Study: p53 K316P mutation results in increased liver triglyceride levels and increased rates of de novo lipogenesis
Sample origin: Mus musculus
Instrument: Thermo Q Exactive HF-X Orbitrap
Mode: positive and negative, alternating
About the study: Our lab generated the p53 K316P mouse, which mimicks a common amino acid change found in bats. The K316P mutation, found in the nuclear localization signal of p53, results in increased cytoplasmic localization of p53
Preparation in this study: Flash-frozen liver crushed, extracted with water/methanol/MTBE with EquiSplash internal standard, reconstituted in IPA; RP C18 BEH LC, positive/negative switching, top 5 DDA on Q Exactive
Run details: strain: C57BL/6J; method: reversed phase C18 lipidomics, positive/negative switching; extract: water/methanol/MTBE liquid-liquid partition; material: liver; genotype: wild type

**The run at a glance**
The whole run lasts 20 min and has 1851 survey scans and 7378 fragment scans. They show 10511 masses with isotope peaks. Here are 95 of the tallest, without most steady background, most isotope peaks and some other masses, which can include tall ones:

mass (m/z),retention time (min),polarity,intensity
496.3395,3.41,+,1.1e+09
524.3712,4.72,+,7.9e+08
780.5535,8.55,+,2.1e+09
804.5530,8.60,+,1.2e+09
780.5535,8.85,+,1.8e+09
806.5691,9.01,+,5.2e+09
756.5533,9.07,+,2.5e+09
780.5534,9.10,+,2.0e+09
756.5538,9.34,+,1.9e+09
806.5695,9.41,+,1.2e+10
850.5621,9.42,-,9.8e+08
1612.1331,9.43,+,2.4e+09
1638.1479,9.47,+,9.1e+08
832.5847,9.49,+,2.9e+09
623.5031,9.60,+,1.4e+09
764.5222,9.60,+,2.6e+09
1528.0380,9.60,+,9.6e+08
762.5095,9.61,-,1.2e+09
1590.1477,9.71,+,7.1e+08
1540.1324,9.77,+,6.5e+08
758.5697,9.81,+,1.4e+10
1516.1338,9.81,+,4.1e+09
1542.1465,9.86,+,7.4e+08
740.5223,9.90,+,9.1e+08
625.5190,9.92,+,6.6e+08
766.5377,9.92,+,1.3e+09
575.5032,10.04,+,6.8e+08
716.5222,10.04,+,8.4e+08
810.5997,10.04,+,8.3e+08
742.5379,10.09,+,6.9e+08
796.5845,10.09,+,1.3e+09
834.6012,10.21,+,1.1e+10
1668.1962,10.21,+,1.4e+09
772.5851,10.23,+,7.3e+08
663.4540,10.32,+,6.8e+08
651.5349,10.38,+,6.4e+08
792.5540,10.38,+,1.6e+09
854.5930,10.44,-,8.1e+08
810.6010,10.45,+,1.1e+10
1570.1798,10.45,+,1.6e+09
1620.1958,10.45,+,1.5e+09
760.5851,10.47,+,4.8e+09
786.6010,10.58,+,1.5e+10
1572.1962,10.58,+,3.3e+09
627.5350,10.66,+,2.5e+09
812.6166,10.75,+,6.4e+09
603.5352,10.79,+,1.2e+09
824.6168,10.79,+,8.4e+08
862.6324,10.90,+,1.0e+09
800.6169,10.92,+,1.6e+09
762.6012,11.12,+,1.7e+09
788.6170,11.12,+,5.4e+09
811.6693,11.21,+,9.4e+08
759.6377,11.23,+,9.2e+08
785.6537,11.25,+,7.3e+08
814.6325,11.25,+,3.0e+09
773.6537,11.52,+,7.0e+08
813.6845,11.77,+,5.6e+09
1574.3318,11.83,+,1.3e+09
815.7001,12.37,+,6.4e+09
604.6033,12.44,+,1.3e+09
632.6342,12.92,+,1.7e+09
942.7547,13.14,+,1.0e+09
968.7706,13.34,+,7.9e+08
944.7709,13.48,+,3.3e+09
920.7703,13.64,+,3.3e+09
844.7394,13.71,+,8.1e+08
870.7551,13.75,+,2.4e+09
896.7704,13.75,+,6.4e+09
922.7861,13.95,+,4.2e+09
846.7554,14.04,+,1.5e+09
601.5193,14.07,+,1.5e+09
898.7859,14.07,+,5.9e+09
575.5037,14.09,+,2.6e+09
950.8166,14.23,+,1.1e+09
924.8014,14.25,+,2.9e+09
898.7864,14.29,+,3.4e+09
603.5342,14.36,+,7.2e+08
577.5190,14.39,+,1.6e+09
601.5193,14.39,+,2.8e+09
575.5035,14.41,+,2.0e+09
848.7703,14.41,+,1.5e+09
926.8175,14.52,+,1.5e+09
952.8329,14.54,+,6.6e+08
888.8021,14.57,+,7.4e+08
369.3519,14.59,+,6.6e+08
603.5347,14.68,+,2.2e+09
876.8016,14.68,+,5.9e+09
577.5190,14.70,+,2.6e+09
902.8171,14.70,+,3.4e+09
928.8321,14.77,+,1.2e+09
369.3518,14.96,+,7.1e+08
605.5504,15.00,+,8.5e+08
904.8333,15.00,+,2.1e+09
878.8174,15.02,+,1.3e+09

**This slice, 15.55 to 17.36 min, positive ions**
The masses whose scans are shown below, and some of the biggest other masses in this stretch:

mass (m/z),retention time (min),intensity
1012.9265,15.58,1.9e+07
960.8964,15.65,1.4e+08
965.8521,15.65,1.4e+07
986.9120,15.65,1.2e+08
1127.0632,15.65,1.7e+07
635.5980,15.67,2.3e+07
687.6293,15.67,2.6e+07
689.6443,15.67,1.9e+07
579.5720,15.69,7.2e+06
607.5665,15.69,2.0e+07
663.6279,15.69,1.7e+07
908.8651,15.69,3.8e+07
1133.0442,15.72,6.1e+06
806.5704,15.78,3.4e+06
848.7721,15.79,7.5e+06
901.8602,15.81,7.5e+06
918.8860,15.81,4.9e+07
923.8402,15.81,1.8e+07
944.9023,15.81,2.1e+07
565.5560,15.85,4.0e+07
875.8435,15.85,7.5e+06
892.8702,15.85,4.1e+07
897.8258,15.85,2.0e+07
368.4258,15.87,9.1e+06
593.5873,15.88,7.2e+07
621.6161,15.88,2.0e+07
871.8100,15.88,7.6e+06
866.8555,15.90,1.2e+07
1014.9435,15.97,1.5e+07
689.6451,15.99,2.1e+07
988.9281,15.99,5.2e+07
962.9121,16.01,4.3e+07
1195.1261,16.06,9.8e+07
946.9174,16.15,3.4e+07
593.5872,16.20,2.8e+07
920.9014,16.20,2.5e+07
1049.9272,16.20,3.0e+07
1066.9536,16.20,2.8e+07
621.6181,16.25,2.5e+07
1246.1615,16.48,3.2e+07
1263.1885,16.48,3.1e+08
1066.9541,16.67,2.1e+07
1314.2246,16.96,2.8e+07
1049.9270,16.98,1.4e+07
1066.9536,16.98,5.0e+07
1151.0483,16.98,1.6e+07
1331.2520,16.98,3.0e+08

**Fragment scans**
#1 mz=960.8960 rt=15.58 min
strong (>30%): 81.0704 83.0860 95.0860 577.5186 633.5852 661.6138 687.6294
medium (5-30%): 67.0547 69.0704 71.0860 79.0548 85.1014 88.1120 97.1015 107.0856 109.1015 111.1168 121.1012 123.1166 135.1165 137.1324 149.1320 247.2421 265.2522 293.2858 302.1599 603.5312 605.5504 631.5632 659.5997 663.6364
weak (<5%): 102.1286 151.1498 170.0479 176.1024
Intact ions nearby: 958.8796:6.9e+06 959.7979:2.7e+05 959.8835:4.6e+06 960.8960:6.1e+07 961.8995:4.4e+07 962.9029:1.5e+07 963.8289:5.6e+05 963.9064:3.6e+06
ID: Level 3: TG 58:2 | C61H114O6 | [M+NH4]+.
Peak assignments:
687.6294 = C45H83O4+
661.6138 = C43H81O4+
659.5997 = C43H79O4+
633.5852 = C41H77O4+
605.5504 = C39H73O4+
577.5186 = C37H69O4+
302.1599 = C14H24NO6+
293.2858 = C20H37O+
247.2421 = C18H31+
149.1320 = C11H17+
137.1324 = C10H17+
135.1165 = C10H15+
123.1166 = C9H15+
121.1012 = C9H13+
111.1168 = C8H15+
109.1015 = C8H13+
107.0856 = C8H11+
102.1286 = C6H16N+
97.1015 = C7H13+
95.0860 = C7H11+
88.1120 = C5H14N+
85.1014 = C6H13+
83.0860 = C6H11+
81.0704 = C6H9+
79.0548 = C6H7+
71.0860 = C5H11+
69.0704 = C5H9+
67.0547 = C5H7+

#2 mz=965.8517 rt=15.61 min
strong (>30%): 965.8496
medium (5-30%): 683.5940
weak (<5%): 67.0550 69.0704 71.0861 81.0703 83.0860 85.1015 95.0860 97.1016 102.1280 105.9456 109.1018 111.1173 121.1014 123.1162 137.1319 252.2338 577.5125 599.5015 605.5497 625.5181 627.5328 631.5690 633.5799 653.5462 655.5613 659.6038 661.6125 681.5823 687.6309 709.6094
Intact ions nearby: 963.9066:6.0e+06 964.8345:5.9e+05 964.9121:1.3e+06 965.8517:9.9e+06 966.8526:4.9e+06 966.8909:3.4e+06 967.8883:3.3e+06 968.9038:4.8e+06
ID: Comes out with scan 1, and together they fit one molecule, C61H114O6, as [M+NH4]+ there and [M+Na]+ here. That would make the ion C61H114NaO6+.
Peak assignments:
965.8496 = precursor
681.5823 = C43H78NaO4+
633.5799 = C39H78NaO4+
631.5690 = C41H75O4+
627.5328 = C39H72NaO4+
625.5181 = C39H70NaO4+
599.5015 = C37H68NaO4+
121.1014 = C9H13+
111.1173 = C8H15+
109.1018 = C8H13+
97.1016 = C7H13+
95.0860 = C7H11+
85.1015 = C6H13+
83.0860 = C6H11+
81.0703 = C6H9+
71.0861 = C5H11+
69.0704 = C5H9+
67.0550 = C5H7+

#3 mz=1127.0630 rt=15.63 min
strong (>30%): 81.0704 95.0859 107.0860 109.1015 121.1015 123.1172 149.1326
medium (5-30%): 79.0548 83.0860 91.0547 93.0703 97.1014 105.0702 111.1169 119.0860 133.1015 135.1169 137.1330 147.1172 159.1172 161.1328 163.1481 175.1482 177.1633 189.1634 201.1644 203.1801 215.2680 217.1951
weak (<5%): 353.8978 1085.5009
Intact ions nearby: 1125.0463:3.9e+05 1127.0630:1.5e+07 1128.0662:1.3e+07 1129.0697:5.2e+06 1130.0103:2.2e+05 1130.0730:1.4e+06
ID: Best ion formula, uncertain: C80H136NO+. (p = 0.62).
Possible structures for C80H132O [M+NH4]+ (probability):
Dolichol-16, CC(C)=CCCC(C)=CCCC(C)=CCCC(C)=CCCC(C)=CCCC(C)=CCCC(C)=CCCC(C)=CCCC(C)=CCCC(C)=CCCC(C)=CCCC(C)=CCCC(C)=CCCC(C)=CCCC(C)=CCCC(C)CCO (29%)
something else (71%)
Peak assignments:
217.1951 = C16H25+
203.1801 = C15H23+
201.1644 = C15H21+
175.1482 = C13H19+
163.1481 = C12H19+
161.1328 = C12H17+
159.1172 = C12H15+
149.1326 = C11H17+
147.1172 = C11H15+
137.1330 = C10H17+
135.1169 = C10H15+
133.1015 = C10H13+
123.1172 = C9H15+
121.1015 = C9H13+
119.0860 = C9H11+
111.1169 = C8H15+
109.1015 = C8H13+
107.0860 = C8H11+
105.0702 = C8H9+
97.1014 = C7H13+
95.0859 = C7H11+
93.0703 = C7H9+
91.0547 = C7H7+
83.0860 = C6H11+
81.0704 = C6H9+
79.0548 = C6H7+

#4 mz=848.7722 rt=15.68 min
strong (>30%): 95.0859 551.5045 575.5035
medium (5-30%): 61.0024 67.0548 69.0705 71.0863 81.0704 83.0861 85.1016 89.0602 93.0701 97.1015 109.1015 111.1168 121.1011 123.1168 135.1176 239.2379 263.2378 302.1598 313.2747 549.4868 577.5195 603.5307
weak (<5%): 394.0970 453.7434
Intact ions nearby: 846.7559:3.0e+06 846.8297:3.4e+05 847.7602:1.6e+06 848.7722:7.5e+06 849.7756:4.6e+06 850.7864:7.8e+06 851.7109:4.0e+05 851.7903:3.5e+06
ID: Level 3: TG 50:2 | C53H98O6 | [M+NH4]+.
Peak assignments:
577.5195 = C37H69O4+
575.5035 = C37H67O4+
551.5045 = C35H67O4+
313.2747 = C19H37O3+
302.1598 = C14H24NO6+
263.2378 = C18H31O+
239.2379 = C16H31O+
135.1176 = C10H15+
123.1168 = C9H15+
121.1011 = C9H13+
111.1168 = C8H15+
109.1015 = C8H13+
97.1015 = C7H13+
95.0859 = C7H11+
93.0701 = C7H9+
85.1016 = C6H13+
83.0861 = C6H11+
81.0704 = C6H9+
71.0863 = C5H11+
69.0705 = C5H9+
67.0548 = C5H7+

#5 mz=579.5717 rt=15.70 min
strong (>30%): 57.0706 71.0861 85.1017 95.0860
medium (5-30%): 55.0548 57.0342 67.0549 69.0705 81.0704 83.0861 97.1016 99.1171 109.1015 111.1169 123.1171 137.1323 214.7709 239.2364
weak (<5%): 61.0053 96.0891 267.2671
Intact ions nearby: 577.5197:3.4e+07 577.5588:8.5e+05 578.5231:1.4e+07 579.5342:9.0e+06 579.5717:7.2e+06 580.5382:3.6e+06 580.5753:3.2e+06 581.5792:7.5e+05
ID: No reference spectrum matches. Formula candidates: C38H75O3+, score 0.88. If right, neutral C38H74O3, [M+H]+. If C38H75O3+: assigned ions: 137.1323 C10H17+, 123.1171 C9H15+, 111.1169 C8H15+, 109.1015 C8H13+, 99.1171 C7H15+, 97.1016 C7H13+, 95.0860 C7H11+, 85.1017 C6H13+, 83.0861 C6H11+, 81.0704 C6H9+, 71.0861 C5H11+, 69.0705 C5H9+, 67.0549 C5H7+, 57.0706 C4H9+, 57.0342 C3H5O+, 55.0548 C4H7+. The spectrum may be mixed.

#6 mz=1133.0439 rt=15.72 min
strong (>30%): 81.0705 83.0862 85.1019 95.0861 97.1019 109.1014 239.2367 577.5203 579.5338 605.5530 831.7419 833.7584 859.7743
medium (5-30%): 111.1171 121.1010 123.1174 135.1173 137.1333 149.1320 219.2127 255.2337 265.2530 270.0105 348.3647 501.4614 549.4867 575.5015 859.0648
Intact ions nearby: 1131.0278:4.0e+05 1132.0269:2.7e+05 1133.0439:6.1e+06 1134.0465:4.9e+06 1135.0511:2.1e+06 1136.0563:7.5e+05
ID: Best ion formula, uncertain: C71H138NO8+. (p = 0.55).
Possible structures for C71H134O8 [M+NH4]+ (probability):
CCCCCCCCC=CCCCCCCCC(=O)OCC(COC(=O)CCCCCCCCCCCCCCC)OC(=O)CCCCCCCCCCC(CCCCCC)OC(=O)CCCCCCCCCCCCCCC (15%)
CCCCCCCCC=CCCCCCCCC(=O)OCC(COC(=O)CCCCCCCCCCCCCCCCC)OC(=O)CCCCCCCCC(CCCCCC)OC(=O)CCCCCCCCCCCCCCC (7%)
CCCCCCCCC=CCCCCCCCC(=O)OCC(COC(=O)CCCCCCCCCCCCCCC)OC(=O)CCCCCCCC(CCCCCCCCC)OC(=O)CCCCCCCCCCCCCCC (4%)
something else (74%)
Peak assignments:
859.7743 = C55H103O6+
833.7584 = C53H101O6+
348.3647 = C24H46N+
265.2530 = C18H33O+
255.2337 = C16H31O2+
239.2367 = C16H31O+
137.1333 = C10H17+
135.1173 = C10H15+
123.1174 = C9H15+
121.1010 = C9H13+
111.1171 = C8H15+
109.1014 = C8H13+
97.1019 = C7H13+
95.0861 = C7H11+
85.1019 = C6H13+
83.0862 = C6H11+
81.0705 = C6H9+

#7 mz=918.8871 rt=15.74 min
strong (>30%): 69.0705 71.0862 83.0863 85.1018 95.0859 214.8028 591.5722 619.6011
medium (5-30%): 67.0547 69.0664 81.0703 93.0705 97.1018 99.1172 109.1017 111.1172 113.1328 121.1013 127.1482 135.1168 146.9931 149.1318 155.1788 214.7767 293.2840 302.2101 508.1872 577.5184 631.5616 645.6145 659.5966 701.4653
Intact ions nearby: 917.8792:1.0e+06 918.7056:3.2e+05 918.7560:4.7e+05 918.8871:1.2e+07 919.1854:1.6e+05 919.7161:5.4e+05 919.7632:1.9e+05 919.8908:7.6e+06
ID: Best ion formula, uncertain: C59H116NO5+. (p = 0.74).
Peak assignments:
591.5722 = C39H75O3+
577.5184 = C37H69O4+
293.2840 = C20H37O+
135.1168 = C10H15+
127.1482 = C9H19+
121.1013 = C9H13+
113.1328 = C8H17+
111.1172 = C8H15+
109.1017 = C8H13+
99.1172 = C7H15+
97.1018 = C7H13+
95.0859 = C7H11+
93.0705 = C7H9+
85.1018 = C6H13+
83.0863 = C6H11+
81.0703 = C6H9+
71.0862 = C5H11+
69.0705 = C5H9+
67.0547 = C5H7+

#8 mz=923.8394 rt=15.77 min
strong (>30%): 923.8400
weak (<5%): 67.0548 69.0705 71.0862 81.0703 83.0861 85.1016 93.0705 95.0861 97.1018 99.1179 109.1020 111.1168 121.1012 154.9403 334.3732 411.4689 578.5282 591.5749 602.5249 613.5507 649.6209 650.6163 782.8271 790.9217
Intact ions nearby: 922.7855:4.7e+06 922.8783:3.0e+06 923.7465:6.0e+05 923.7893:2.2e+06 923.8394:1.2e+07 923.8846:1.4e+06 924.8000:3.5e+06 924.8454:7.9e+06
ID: Comes out with scan 7, and together they fit one molecule, C59H112O5, as [M+NH4]+ there and [M+Na]+ here. The ion is then C59H112NaO5+.
Peak assignments:
923.8400 = precursor
591.5749 = C39H75O3+
121.1012 = C9H13+
111.1168 = C8H15+
109.1020 = C8H13+
99.1179 = C7H15+
97.1018 = C7H13+
95.0861 = C7H11+
93.0705 = C7H9+
85.1016 = C6H13+
83.0861 = C6H11+
81.0703 = C6H9+
71.0862 = C5H11+
69.0705 = C5H9+
67.0548 = C5H7+

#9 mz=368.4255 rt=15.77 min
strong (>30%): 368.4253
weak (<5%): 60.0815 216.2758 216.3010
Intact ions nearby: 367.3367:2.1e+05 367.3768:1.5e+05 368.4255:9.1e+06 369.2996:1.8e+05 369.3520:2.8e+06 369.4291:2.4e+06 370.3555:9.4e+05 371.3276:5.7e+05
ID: Best ion formula, uncertain: C25H54N+. A better scan would help confirm this.

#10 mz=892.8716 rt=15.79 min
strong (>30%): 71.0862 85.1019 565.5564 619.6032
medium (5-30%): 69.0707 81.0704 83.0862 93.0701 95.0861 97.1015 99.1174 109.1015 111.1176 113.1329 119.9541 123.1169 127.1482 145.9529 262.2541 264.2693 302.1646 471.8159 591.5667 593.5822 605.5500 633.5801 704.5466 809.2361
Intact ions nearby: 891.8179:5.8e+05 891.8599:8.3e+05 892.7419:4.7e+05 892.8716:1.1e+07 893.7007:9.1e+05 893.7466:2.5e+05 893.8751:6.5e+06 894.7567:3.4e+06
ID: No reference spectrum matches. Formula: undetermined. Low-mass fragments fit 127.1482 C9H19+, 123.1169 C9H15+, 113.1329 C8H17+, 111.1176 C8H15+, 109.1015 C8H13+, 99.1174 C7H15+, 97.1015 C7H13+, 95.0861 C7H11+, 93.0701 C7H9+, 85.1019 C6H13+, 83.0862 C6H11+, 81.0704 C6H9+, 71.0862 C5H11+, 69.0707 C5H9+.

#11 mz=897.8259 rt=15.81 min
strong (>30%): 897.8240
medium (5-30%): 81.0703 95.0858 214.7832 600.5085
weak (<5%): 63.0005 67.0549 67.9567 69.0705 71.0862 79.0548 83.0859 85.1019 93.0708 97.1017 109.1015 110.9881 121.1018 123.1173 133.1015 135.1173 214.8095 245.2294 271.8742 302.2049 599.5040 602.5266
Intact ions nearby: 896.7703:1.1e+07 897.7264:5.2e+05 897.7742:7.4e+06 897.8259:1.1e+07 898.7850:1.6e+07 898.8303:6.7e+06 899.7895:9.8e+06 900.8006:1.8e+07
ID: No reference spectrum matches. Formula: undetermined. Low-mass fragments fit 135.1173 C10H15+, 133.1015 C10H13+, 123.1173 C9H15+, 121.1018 C9H13+, 109.1015 C8H13+, 97.1017 C7H13+, 95.0858 C7H11+, 93.0708 C7H9+, 85.1019 C6H13+, 83.0859 C6H11+, 81.0703 C6H9+, 79.0548 C6H7+, 71.0862 C5H11+, 69.0705 C5H9+, 67.0549 C5H7+.

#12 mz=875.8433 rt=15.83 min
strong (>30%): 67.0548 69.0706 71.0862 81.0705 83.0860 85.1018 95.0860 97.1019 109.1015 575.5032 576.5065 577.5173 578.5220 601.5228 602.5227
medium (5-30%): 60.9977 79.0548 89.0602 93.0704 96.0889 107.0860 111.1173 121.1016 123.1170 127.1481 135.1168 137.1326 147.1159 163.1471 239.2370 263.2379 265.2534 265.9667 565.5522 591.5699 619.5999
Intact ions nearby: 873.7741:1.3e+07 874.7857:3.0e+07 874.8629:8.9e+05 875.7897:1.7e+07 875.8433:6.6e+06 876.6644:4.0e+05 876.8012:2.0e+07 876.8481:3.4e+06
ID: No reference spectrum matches. Formula: undetermined. Low-mass fragments fit 137.1326 C10H17+, 135.1168 C10H15+, 127.1481 C9H19+, 123.1170 C9H15+, 121.1016 C9H13+, 111.1173 C8H15+, 109.1015 C8H13+, 107.0860 C8H11+, 97.1019 C7H13+, 95.0860 C7H11+, 93.0704 C7H9+, 89.0602 C4H9O2+, 85.1018 C6H13+, 83.0860 C6H11+, 81.0705 C6H9+, 79.0548 C6H7+, 71.0862 C5H11+, 69.0706 C5H9+, 67.0548 C5H7+. The spectrum may be mixed.

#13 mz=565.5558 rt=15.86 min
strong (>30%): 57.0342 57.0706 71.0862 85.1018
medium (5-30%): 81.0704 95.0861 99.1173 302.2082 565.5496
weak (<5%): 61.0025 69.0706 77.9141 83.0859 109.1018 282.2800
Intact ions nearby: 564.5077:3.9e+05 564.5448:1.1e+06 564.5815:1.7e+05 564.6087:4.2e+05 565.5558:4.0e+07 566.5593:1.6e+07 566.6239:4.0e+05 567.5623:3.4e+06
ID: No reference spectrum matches. Formula candidates: C37H73O3+, score 0.89. If right, neutral C37H72O3, [M+H]+. If C37H73O3+: peaks explained: 99.1173 C7H15+, 95.0861 C7H11+, 85.1018 C6H13+, 83.0859 C6H11+, 81.0704 C6H9+, 71.0862 C5H11+, 57.0706 C4H9+, 57.0342 C3H5O+.

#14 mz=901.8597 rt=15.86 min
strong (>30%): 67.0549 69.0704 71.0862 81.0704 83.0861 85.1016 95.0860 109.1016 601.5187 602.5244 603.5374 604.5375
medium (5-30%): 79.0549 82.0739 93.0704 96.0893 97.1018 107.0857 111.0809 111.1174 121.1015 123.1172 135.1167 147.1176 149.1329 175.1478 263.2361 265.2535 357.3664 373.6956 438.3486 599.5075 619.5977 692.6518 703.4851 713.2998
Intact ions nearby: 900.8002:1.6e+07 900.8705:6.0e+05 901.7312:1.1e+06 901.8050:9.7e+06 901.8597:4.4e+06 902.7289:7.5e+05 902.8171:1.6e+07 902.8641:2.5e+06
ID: Appears at about the same time as scan 7, and the two masses fit one molecule, C59H112O5, as [M+NH4]+ there and [M+H]+ here. So this ion is probably C59H113O5+.
Peak assignments:
603.5374 = C39H71O4+
265.2535 = C18H33O+
175.1478 = C13H19+
149.1329 = C11H17+
147.1176 = C11H15+
135.1167 = C10H15+
123.1172 = C9H15+
121.1015 = C9H13+
111.1174 = C8H15+
111.0809 = C7H11O+
109.1016 = C8H13+
107.0857 = C8H11+
97.1018 = C7H13+
95.0860 = C7H11+
93.0704 = C7H9+
85.1016 = C6H13+
83.0861 = C6H11+
81.0704 = C6H9+
79.0549 = C6H7+
71.0862 = C5H11+
69.0704 = C5H9+
67.0549 = C5H7+

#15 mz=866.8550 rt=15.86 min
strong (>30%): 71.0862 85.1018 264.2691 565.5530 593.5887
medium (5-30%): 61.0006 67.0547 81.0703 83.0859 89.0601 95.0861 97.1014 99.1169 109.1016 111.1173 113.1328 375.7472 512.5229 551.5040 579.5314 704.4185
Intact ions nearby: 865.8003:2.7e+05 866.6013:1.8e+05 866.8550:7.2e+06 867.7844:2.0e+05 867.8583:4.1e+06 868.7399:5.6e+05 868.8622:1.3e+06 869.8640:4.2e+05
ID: Best ion formula, uncertain: C55H112NO5+. (p = 0.57).
Peak assignments:
593.5887 = C39H77O3+
264.2691 = C18H34N+
113.1328 = C8H17+
111.1173 = C8H15+
109.1016 = C8H13+
99.1169 = C7H15+
97.1014 = C7H13+
95.0861 = C7H11+
85.1018 = C6H13+
83.0859 = C6H11+
81.0703 = C6H9+
71.0862 = C5H11+
67.0547 = C5H7+

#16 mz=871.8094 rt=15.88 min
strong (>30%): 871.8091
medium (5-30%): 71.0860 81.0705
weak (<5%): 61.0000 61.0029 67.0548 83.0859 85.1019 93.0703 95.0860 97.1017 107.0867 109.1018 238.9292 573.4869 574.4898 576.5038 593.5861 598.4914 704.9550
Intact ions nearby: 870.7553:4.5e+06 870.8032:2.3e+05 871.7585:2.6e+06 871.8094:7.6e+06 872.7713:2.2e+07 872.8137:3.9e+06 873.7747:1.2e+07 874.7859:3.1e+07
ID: Best ion formula, uncertain: C55H108NaO5+.
Peak assignments:
871.8091 = precursor
593.5861 = C39H77O3+
573.4869 = C35H66NaO4+
109.1018 = C8H13+
107.0867 = C8H11+
97.1017 = C7H13+
95.0860 = C7H11+
93.0703 = C7H9+
85.1019 = C6H13+
83.0859 = C6H11+
81.0705 = C6H9+
71.0860 = C5H11+
67.0548 = C5H7+

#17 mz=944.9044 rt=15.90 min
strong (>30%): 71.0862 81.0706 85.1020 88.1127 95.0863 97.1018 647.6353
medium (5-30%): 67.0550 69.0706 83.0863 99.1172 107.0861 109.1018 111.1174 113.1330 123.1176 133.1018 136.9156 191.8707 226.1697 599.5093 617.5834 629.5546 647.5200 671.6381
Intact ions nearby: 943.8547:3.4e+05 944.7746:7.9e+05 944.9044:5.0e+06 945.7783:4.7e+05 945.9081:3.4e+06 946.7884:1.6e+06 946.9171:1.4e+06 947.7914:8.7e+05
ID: Best ion formula, uncertain: C61H118NO5+. (p = 0.76).
Peak assignments:
671.6381 = C45H83O3+
647.6353 = C43H83O3+
133.1018 = C10H13+
123.1176 = C9H15+
113.1330 = C8H17+
111.1174 = C8H15+
109.1018 = C8H13+
107.0861 = C8H11+
99.1172 = C7H15+
97.1018 = C7H13+
95.0863 = C7H11+
85.1020 = C6H13+
83.0863 = C6H11+
81.0706 = C6H9+
71.0862 = C5H11+
69.0706 = C5H9+
67.0550 = C5H7+

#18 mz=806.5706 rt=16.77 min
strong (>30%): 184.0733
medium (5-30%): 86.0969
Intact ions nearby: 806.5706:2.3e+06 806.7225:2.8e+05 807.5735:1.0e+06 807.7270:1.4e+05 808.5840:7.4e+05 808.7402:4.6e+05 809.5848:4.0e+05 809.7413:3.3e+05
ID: Lipid: PC 38:6 (C46H80NO8P, [M+H]+).
Peak assignments:
184.0733 = C5H15NO4P+
86.0969 = C5H12N+

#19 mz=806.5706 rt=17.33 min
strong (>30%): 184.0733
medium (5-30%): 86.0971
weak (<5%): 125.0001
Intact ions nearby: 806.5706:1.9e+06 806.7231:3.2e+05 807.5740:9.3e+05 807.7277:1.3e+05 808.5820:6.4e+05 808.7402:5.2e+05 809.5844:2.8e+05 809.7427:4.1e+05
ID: Fragments are those of a phosphatidylcholine. Mass fits PC 38:6, C46H80NO8P, as [M+H]+. Sum composition; the individual chains are not resolved.
Peak assignments:
184.0733 = C5H15NO4P+
86.0971 = C5H12N+

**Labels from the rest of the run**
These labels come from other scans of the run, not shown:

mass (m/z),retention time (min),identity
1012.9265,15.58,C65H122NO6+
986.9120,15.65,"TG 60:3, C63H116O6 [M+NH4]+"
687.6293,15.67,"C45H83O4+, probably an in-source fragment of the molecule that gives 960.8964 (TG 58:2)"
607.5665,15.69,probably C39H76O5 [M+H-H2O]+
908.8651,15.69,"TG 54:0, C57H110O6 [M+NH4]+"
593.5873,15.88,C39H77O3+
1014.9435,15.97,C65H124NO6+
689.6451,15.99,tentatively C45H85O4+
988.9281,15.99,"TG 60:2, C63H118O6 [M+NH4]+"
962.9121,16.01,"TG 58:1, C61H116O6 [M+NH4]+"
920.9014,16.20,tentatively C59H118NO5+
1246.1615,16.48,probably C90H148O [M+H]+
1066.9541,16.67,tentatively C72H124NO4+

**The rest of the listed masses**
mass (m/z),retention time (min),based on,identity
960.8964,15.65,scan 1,"TG 58:2, C61H114O6 [M+NH4]+"
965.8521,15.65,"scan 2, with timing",probably [M+Na]+ of the molecule that gives 960.8964 (TG 58:2)
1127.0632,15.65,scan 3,tentatively C80H136NO+
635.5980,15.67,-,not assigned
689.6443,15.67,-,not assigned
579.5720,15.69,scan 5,not assigned
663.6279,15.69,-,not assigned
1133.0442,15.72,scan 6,tentatively C71H138NO8+
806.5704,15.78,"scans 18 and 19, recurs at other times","PC 38:6, C46H80NO8P [M+H]+ (perhaps background, or a peak's tail)"
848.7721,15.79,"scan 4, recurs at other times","TG 50:2, C53H98O6 [M+NH4]+ (perhaps background, or a peak's tail)"
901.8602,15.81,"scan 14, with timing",probably [M+H]+ of the molecule that gives 918.8860 (tentatively C59H112O5)
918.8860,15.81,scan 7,"tentatively C59H116NO5+, which with 901.8602 and 923.8402 fits [M+NH4]+ of C59H112O5"
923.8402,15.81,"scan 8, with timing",probably [M+Na]+ of the molecule that gives 918.8860 (tentatively C59H112O5)
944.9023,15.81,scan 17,tentatively C61H118NO5+
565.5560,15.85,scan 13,not assigned
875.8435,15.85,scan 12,not assigned
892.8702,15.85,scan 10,not assigned
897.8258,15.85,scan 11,not assigned
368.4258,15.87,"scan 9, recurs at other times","tentatively C25H54N+ (perhaps background, or a peak's tail)"
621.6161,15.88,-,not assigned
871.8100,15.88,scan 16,tentatively C55H108NaO5+
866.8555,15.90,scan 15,tentatively C55H112NO5+
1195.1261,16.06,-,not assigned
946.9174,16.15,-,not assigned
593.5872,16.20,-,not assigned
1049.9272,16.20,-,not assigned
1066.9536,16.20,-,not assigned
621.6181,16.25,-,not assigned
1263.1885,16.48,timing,probably [M+NH4]+ of the molecule that gives 1246.1615 (C90H148O)
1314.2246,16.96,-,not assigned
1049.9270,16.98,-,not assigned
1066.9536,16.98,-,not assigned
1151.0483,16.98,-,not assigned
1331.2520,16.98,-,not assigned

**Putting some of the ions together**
- At 15.65 min, 3 masses probably come from one molecule, TG 58:2 (C61H114O6): 960.8964 [M+NH4]+, 965.8521 [M+Na]+ and 687.6293 fragment.
- At 15.81 min, 3 masses probably come from one molecule, C59H112O5: 918.8860 [M+NH4]+, 901.8602 [M+H]+ and 923.8402 [M+Na]+.
- At 16.48 min, 2 masses probably come from one molecule, C90H148O: 1246.1615 [M+H]+ and 1263.1885 [M+NH4]+.